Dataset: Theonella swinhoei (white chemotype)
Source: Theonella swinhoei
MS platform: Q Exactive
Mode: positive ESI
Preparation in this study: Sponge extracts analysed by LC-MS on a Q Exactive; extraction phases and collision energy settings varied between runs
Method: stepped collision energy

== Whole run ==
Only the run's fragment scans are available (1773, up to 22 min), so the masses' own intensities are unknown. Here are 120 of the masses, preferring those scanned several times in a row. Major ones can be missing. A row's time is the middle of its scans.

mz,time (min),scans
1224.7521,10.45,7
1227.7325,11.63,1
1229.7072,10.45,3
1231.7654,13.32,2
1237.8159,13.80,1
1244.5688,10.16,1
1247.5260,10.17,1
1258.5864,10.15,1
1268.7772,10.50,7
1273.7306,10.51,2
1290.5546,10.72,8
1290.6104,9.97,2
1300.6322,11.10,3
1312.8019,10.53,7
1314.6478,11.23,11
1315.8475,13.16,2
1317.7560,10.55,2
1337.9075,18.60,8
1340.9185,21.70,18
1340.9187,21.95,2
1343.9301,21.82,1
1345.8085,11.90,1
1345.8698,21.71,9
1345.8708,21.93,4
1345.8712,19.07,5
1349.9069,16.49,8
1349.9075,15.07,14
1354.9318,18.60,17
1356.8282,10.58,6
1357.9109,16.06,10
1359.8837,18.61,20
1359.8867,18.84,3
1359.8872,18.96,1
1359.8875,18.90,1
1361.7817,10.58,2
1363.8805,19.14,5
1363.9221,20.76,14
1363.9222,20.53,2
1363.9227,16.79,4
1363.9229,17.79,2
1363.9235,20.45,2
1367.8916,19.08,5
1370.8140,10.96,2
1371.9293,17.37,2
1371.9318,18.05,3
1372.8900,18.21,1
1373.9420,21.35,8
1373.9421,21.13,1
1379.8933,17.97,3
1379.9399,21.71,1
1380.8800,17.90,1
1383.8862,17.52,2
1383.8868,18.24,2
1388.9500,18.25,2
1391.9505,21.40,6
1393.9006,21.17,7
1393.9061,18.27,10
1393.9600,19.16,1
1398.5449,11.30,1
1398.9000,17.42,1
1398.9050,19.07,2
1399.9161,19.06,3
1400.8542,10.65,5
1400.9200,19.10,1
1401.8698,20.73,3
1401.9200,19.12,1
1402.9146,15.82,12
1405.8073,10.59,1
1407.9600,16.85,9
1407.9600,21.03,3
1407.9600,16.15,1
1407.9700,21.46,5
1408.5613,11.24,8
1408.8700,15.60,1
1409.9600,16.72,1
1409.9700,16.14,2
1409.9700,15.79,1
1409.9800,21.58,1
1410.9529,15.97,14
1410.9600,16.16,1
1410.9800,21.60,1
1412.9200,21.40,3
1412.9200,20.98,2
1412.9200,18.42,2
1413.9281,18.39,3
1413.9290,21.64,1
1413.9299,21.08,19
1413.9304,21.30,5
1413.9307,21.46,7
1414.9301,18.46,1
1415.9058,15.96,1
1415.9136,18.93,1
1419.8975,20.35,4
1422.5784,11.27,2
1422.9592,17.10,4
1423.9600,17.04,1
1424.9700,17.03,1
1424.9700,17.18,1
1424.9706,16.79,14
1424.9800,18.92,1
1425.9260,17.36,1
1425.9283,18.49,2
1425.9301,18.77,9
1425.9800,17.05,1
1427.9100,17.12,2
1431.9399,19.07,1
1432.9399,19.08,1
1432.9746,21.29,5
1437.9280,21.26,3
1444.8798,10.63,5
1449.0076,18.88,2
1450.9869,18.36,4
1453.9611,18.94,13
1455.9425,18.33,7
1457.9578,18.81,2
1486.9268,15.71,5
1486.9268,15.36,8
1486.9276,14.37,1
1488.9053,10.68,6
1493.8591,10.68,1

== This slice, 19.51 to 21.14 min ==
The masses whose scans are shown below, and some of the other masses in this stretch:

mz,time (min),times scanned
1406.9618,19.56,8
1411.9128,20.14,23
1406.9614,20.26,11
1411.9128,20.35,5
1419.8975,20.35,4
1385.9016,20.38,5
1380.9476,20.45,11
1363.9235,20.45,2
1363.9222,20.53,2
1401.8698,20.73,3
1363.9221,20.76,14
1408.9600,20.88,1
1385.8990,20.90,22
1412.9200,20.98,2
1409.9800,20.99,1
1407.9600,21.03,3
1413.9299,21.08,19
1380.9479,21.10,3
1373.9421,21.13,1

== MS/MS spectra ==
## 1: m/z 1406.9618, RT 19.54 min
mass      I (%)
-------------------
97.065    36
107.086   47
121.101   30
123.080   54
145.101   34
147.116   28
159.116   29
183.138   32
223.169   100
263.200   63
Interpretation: Best ion formula, uncertain: C78H136NO20+. A better scan would help confirm this. Confidence 0.81.
Peak formulas, by exact mass:
  107.086 C8H11+
  97.065 C6H9O+

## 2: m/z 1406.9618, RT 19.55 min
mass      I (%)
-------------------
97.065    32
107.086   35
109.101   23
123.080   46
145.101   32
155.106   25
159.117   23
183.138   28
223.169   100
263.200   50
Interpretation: Best ion formula, uncertain: C78H136NO20+. A better scan would help confirm this. Confidence 0.81.
Peak formulas, by exact mass:
  109.101 C8H13+
  107.086 C8H11+
  97.065 C6H9O+

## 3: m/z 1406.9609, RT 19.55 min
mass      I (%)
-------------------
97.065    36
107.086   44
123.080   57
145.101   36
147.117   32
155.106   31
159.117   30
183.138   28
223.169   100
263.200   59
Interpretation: Best ion formula, uncertain: C78H136NO20+. A better scan would help confirm this. Confidence 0.81.
Peak formulas, by exact mass:
  107.086 C8H11+
  97.065 C6H9O+

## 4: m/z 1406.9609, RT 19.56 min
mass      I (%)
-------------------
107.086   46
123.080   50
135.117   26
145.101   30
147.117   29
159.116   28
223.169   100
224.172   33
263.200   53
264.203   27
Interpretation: Best ion formula, uncertain: C78H136NO20+.

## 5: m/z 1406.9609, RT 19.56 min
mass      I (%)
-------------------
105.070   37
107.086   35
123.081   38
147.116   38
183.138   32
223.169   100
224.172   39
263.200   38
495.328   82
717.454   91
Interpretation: C78H136NO20+; most likely C78H132O20 as [M+NH4]+. No structure assigned.

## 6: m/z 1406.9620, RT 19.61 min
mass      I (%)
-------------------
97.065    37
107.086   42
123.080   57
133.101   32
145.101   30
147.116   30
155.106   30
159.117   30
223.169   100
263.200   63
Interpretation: Best ion formula, uncertain: C78H136NO20+. Confidence 0.51.
Peak formulas, by exact mass:
  107.086 C8H11+
  97.065 C6H9O+

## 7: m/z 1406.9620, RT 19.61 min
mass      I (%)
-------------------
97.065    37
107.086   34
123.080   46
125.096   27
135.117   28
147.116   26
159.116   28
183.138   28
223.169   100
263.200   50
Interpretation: Best ion formula, uncertain: C78H136NO20+. A better scan would help confirm this.

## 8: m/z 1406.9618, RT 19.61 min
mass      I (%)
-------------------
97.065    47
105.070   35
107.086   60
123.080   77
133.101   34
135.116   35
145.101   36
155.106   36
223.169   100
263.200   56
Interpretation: Best ion formula, uncertain: C78H136NO20+. Confidence 0.51.
Peak formulas, by exact mass:
  107.086 C8H11+
  105.070 C8H9+
  97.065 C6H9O+

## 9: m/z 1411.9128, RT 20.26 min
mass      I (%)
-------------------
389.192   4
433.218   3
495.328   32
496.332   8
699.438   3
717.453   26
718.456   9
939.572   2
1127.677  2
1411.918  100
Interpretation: Best ion formula, uncertain: C78H132NaO20+.

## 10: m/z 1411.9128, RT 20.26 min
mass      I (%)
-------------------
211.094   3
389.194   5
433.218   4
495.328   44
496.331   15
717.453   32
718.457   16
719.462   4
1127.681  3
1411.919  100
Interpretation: Best ion formula, uncertain: C78H132NaO20+. Confidence 0.78.
Peak formulas, by exact mass:
  1411.919 C78H132NaO20+ precursor
  1127.681 C59H99O20+
  433.218 C31H29O2+
  389.194 C20H30NaO6+

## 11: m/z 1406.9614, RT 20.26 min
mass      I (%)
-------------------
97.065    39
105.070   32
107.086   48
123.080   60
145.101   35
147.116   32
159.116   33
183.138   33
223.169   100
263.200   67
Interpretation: Best ion formula, uncertain: C78H136NO20+. A better scan would help confirm this. Confidence 0.81.
Peak formulas, by exact mass:
  107.086 C8H11+
  105.070 C8H9+
  97.065 C6H9O+

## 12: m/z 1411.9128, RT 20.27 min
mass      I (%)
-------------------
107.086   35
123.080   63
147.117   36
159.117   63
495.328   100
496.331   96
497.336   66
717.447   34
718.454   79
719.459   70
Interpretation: C78H132NaO20+; most likely C78H132O20 as [M+Na]+. No structure assigned. This ion alone may not settle the call. Confidence 0.73.
Peak formulas, by exact mass:
  497.336 C24H49O10+
  496.331 C33H45NaO2+•
  107.086 C8H11+

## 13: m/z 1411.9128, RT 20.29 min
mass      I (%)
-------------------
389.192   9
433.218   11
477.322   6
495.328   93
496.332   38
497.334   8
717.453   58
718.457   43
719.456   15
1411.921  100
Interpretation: Best ion formula, uncertain: C78H132NaO20+. Confidence 0.78.
Peak formulas, by exact mass:
  1411.921 C78H132NaO20+ precursor
  433.218 C31H29O2+
  389.192 C29H25O+

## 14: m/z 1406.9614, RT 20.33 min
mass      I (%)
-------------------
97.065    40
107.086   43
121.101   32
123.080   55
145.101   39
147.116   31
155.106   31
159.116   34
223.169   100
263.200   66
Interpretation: Best ion formula, uncertain: C78H136NO20+. Confidence 0.51.
Peak formulas, by exact mass:
  107.086 C8H11+
  97.065 C6H9O+

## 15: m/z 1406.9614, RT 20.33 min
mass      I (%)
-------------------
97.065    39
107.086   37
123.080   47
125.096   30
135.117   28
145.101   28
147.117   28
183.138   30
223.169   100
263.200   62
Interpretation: Best ion formula, uncertain: C78H136NO20+. A better scan would help confirm this.

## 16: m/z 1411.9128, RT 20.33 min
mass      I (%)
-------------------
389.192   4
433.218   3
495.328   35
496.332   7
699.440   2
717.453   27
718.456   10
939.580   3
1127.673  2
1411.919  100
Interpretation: Best ion formula, uncertain: C78H132NaO20+.

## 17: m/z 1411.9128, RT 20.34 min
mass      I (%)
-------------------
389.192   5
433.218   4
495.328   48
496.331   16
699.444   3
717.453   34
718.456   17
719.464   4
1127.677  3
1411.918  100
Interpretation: Best ion formula, uncertain: C78H132NaO20+.

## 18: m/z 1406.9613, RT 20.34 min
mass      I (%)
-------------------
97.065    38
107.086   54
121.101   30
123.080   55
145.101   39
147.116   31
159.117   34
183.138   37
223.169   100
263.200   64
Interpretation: Best ion formula, uncertain: C78H136NO20+. Confidence 0.51.
Peak formulas, by exact mass:
  107.086 C8H11+
  97.065 C6H9O+

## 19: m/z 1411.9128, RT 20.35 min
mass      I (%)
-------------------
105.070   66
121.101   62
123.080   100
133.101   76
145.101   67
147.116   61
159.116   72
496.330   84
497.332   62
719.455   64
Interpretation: Tentatively COC1CC(C)OC(CCC(C)C(O)C(C)C(O)C(C)C2CC(O)C(C)C(OC)CC3CC=CC(CC(O)CC=C(C)C=CC(=O)OC(C(C)C(O)C(C)C(O)C(C)CCC4CC(OC)CC(C)O4)CC(O)C(C)C(OC)CC4CC=CC(CC(O)CC=C(C)C=CC(=O)O2)O4)O3)C1 or a related isomer (C78H132O20, [M+Na]+). This ion alone may not settle the call. Confidence 0.50.
Peak formulas, by exact mass:
  497.332 C24H49O10+
  105.070 C8H9+

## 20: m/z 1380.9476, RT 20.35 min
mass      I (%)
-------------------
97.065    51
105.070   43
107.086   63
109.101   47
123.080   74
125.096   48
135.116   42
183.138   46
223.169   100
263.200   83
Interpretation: C76H134NO20+; most likely C76H130O20 as [M+NH4]+. No structure assigned. A better scan would help confirm this. Confidence 0.73.
Peak formulas, by exact mass:
  109.101 C8H13+
  107.086 C8H11+
  105.070 C8H9+
  97.065 C6H9O+

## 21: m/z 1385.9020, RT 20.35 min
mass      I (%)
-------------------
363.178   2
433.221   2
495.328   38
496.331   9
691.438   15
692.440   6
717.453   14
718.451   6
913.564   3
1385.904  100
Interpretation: Best ion formula, uncertain: C76H130NaO20+.

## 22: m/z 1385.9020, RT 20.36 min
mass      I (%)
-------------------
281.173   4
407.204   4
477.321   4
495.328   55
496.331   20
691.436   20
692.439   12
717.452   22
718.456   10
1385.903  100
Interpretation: Best ion formula, uncertain: C76H130NaO20+. Confidence 0.56.
Peak formulas, by exact mass:
  1385.903 C76H130NaO20+ precursor
  407.204 C20H32NaO7+
  281.173 C14H26NaO4+

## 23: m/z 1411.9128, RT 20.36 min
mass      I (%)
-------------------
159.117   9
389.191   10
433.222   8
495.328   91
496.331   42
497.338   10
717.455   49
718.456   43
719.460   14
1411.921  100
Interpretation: Best ion formula, uncertain: C78H132NaO20+. Confidence 0.78.
Peak formulas, by exact mass:
  1411.921 C78H132NaO20+ precursor
  433.222 C22H34NaO7+
  389.191 C29H25O+

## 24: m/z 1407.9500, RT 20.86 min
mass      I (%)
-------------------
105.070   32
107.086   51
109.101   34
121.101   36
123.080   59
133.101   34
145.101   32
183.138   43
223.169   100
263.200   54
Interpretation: Fragments with one fitting formula: 109.101 C8H13+, 107.086 C8H11+, 105.070 C8H9+.

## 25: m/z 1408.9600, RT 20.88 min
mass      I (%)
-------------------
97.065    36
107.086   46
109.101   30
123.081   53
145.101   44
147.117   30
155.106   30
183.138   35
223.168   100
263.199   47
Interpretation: Fragments with one fitting formula: 109.101 C8H13+, 107.086 C8H11+, 97.065 C6H9O+.

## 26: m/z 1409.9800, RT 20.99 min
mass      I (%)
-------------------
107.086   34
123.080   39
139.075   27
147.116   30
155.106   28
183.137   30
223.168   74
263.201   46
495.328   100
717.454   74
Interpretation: Fragments with one fitting formula: 107.086 C8H11+.

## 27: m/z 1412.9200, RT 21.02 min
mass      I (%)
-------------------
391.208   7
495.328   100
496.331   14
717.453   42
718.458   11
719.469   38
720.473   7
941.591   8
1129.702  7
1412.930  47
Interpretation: Best ion formula, uncertain: C78H132NaO20+. What was isolated is the M+1 isotope of that ion.

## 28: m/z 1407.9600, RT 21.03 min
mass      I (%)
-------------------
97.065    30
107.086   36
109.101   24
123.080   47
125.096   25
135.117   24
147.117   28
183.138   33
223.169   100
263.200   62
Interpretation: C78H136NO20+; most likely C78H132O20 as [M+NH4]+. No structure assigned. What was isolated is the M+1 isotope of that ion. Confidence 0.75.

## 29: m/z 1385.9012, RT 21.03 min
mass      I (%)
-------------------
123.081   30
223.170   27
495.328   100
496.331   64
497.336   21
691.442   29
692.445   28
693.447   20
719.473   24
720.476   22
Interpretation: Best ion formula, uncertain: C76H130NaO20+. This ion alone may not settle the call.

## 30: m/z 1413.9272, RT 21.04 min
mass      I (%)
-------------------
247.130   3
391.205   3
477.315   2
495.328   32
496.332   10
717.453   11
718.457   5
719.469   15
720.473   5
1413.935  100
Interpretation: Tentatively COC1CC(C)OC(CCC(C)C(O)C(C)C2OC(=O)C=CC(C)=CCC(O)CC3CCCC(CC(OC)C(C)C(O)CC(O)C(C)C(C(C)C(O)C(C)CCC4CC(OC)CC(C)O4)OC(=O)C=CC(C)=CCC(O)CC4C=CCC(CC(OC)C(C)C(O)CC(O)C2C)O4)O3)C1 or a related isomer (C78H134O20, [M+Na]+).

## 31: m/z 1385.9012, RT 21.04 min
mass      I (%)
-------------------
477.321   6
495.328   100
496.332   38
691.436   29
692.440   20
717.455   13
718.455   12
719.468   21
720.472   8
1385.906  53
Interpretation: Best ion formula, uncertain: C76H130NaO20+. Confidence 0.56.

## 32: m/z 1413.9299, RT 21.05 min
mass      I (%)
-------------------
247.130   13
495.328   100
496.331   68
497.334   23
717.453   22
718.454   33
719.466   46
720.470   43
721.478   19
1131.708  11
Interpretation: Tentatively COC1CC(C)OC(CCC(C)C(O)C(C)C2OC(=O)C=CC(C)=CCC(O)CC3CCCC(CC(OC)C(C)C(O)CC(O)C(C)C(C(C)C(O)C(C)CCC4CC(OC)CC(C)O4)OC(=O)C=CC(C)=CCC(O)CC4C=CCC(CC(OC)C(C)C(O)CC(O)C2C)O4)O3)C1 or a related isomer (C78H134O20, [M+Na]+).

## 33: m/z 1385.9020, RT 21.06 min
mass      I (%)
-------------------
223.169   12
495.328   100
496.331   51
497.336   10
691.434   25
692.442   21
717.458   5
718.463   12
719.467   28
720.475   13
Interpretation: Best ion formula, uncertain: C76H130NaO20+. Confidence 0.56.
Peak formulas, by exact mass:
  496.331 C33H45NaO2+•

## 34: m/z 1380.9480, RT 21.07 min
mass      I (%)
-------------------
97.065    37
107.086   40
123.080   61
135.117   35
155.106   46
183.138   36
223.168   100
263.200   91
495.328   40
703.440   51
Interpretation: Best ion formula, uncertain: C76H134NO20+. Confidence 0.78.
Peak formulas, by exact mass:
  107.086 C8H11+
  97.065 C6H9O+

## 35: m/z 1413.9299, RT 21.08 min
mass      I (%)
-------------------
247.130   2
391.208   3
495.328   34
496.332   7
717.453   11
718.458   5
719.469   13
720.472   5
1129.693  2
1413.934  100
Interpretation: Tentatively COC1CC(C)OC(CCC(C)C(O)C(C)C2OC(=O)C=CC(C)=CCC(O)CC3CCCC(CC(OC)C(C)C(O)CC(O)C(C)C(C(C)C(O)C(C)CCC4CC(OC)CC(C)O4)OC(=O)C=CC(C)=CCC(O)CC4C=CCC(CC(OC)C(C)C(O)CC(O)C2C)O4)O3)C1 or a related isomer (C78H134O20, [M+Na]+).

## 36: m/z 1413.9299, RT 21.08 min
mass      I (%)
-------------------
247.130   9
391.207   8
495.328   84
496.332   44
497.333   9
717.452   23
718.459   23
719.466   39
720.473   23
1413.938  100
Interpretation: Tentatively COC1CC(C)OC(CCC(C)C(O)C(C)C2OC(=O)C=CC(C)=CCC(O)CC3CCCC(CC(OC)C(C)C(O)CC(O)C(C)C(C(C)C(O)C(C)CCC4CC(OC)CC(C)O4)OC(=O)C=CC(C)=CCC(O)CC4C=CCC(CC(OC)C(C)C(O)CC(O)C2C)O4)O3)C1 or a related isomer (C78H134O20, [M+Na]+). Confidence 0.51.
Possible structures for C78H134O20 [M+Na]+ (probability):
  COC1CC(C)OC(CCC(C)C(O)C(C)C2OC(=O)C=CC(C)=CCC(O)CC3CCCC(CC(OC)C(C)C(O)CC(O)C(C)C(C(C)C(O)C(C)CCC4CC(OC)CC(C)O4)OC(=O)C=CC(C)=CCC(O)CC4C=CCC(CC(OC)C(C)C(O)CC(O)C2C)O4)O3)C1 0.32
  COC1CC(C)OC(CCC(C)C(O)C(C)C(O)C(C)C(O)CC2OC(O)C=CC(C)=CCC(O)CC3C=CCC(CC(OC)C(C)C(O)CC(O)C(C)C(O)C(C)C(C(C)CCC4CC(OC)CC(C)O4)OC(=O)C=CC(C)=CCC(O)CC4C=CCC(CC(OC)C2C)O4)O3)C1 0.03
  other 0.65
Peak formulas, by exact mass:
  1413.938 C78H134NaO20+ precursor
  496.332 C33H45NaO2+•
  391.207 C29H27O+

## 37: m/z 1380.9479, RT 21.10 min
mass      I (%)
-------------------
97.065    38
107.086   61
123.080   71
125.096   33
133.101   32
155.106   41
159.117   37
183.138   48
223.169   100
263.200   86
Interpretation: Best ion formula, uncertain: C76H134NO20+. Confidence 0.78.
Peak formulas, by exact mass:
  107.086 C8H11+
  97.065 C6H9O+

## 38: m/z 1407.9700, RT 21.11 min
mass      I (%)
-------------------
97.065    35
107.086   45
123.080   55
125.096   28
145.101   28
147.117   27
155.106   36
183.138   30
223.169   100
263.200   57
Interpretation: Best ion formula, uncertain: C78H136NO20+. What was isolated is the M+1 isotope of that ion. Confidence 0.81.

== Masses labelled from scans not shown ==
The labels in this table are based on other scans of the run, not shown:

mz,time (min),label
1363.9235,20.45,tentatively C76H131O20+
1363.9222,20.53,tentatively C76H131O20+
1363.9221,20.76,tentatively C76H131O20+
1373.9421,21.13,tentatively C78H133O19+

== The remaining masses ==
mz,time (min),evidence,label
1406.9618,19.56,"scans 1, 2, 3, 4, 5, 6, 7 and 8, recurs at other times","probably C78H132O20 [M+NH4]+ (perhaps background, or a peak's tail)"
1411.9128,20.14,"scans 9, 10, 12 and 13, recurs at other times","probably C78H132O20 [M+Na]+ (perhaps background, or a peak's tail)"
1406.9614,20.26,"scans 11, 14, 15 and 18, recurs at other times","tentatively C78H136NO20+ (perhaps background, or a peak's tail)"
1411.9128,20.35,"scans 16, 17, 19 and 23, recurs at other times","tentatively COC1CC(C)OC(CCC(C)C(O)C(C)C(O)C(C)C2CC(O)C(C)C(OC)CC3CC=CC(CC(O)CC=C(C)C=CC(=O)OC(C(C)C(O)C(C)C(O)C(C)CCC4CC(OC)CC(C)O4)CC(O)C(C)C(OC)CC4CC=CC(CC(O)CC=C(C)C=CC(=O)O2)O4)O3)C1 or an isomer, C78H132O20 [M+Na]+ (perhaps background, or a peak's tail)"
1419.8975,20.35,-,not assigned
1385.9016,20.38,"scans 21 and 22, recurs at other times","tentatively C76H130NaO20+ (perhaps background, or a peak's tail)"
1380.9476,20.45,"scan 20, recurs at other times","probably C76H130O20 [M+NH4]+ (perhaps background, or a peak's tail)"
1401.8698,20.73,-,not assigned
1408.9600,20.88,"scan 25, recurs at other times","not assigned (perhaps background, or a peak's tail)"
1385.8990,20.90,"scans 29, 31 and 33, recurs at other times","tentatively C76H130NaO20+ (perhaps background, or a peak's tail)"
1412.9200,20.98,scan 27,perhaps an isotope peak of C78H132NaO20+
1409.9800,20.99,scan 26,not assigned
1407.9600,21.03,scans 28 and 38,perhaps an isotope peak of C78H136NO20+
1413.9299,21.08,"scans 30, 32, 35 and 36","tentatively COC1CC(C)OC(CCC(C)C(O)C(C)C2OC(=O)C=CC(C)=CCC(O)CC3CCCC(CC(OC)C(C)C(O)CC(O)C(C)C(C(C)C(O)C(C)CCC4CC(OC)CC(C)O4)OC(=O)C=CC(C)=CCC(O)CC4C=CCC(CC(OC)C(C)C(O)CC(O)C2C)O4)O3)C1 or an isomer, C78H134O20 [M+Na]+"
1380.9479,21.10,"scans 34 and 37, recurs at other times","tentatively C76H134NO20+ (perhaps background, or a peak's tail)"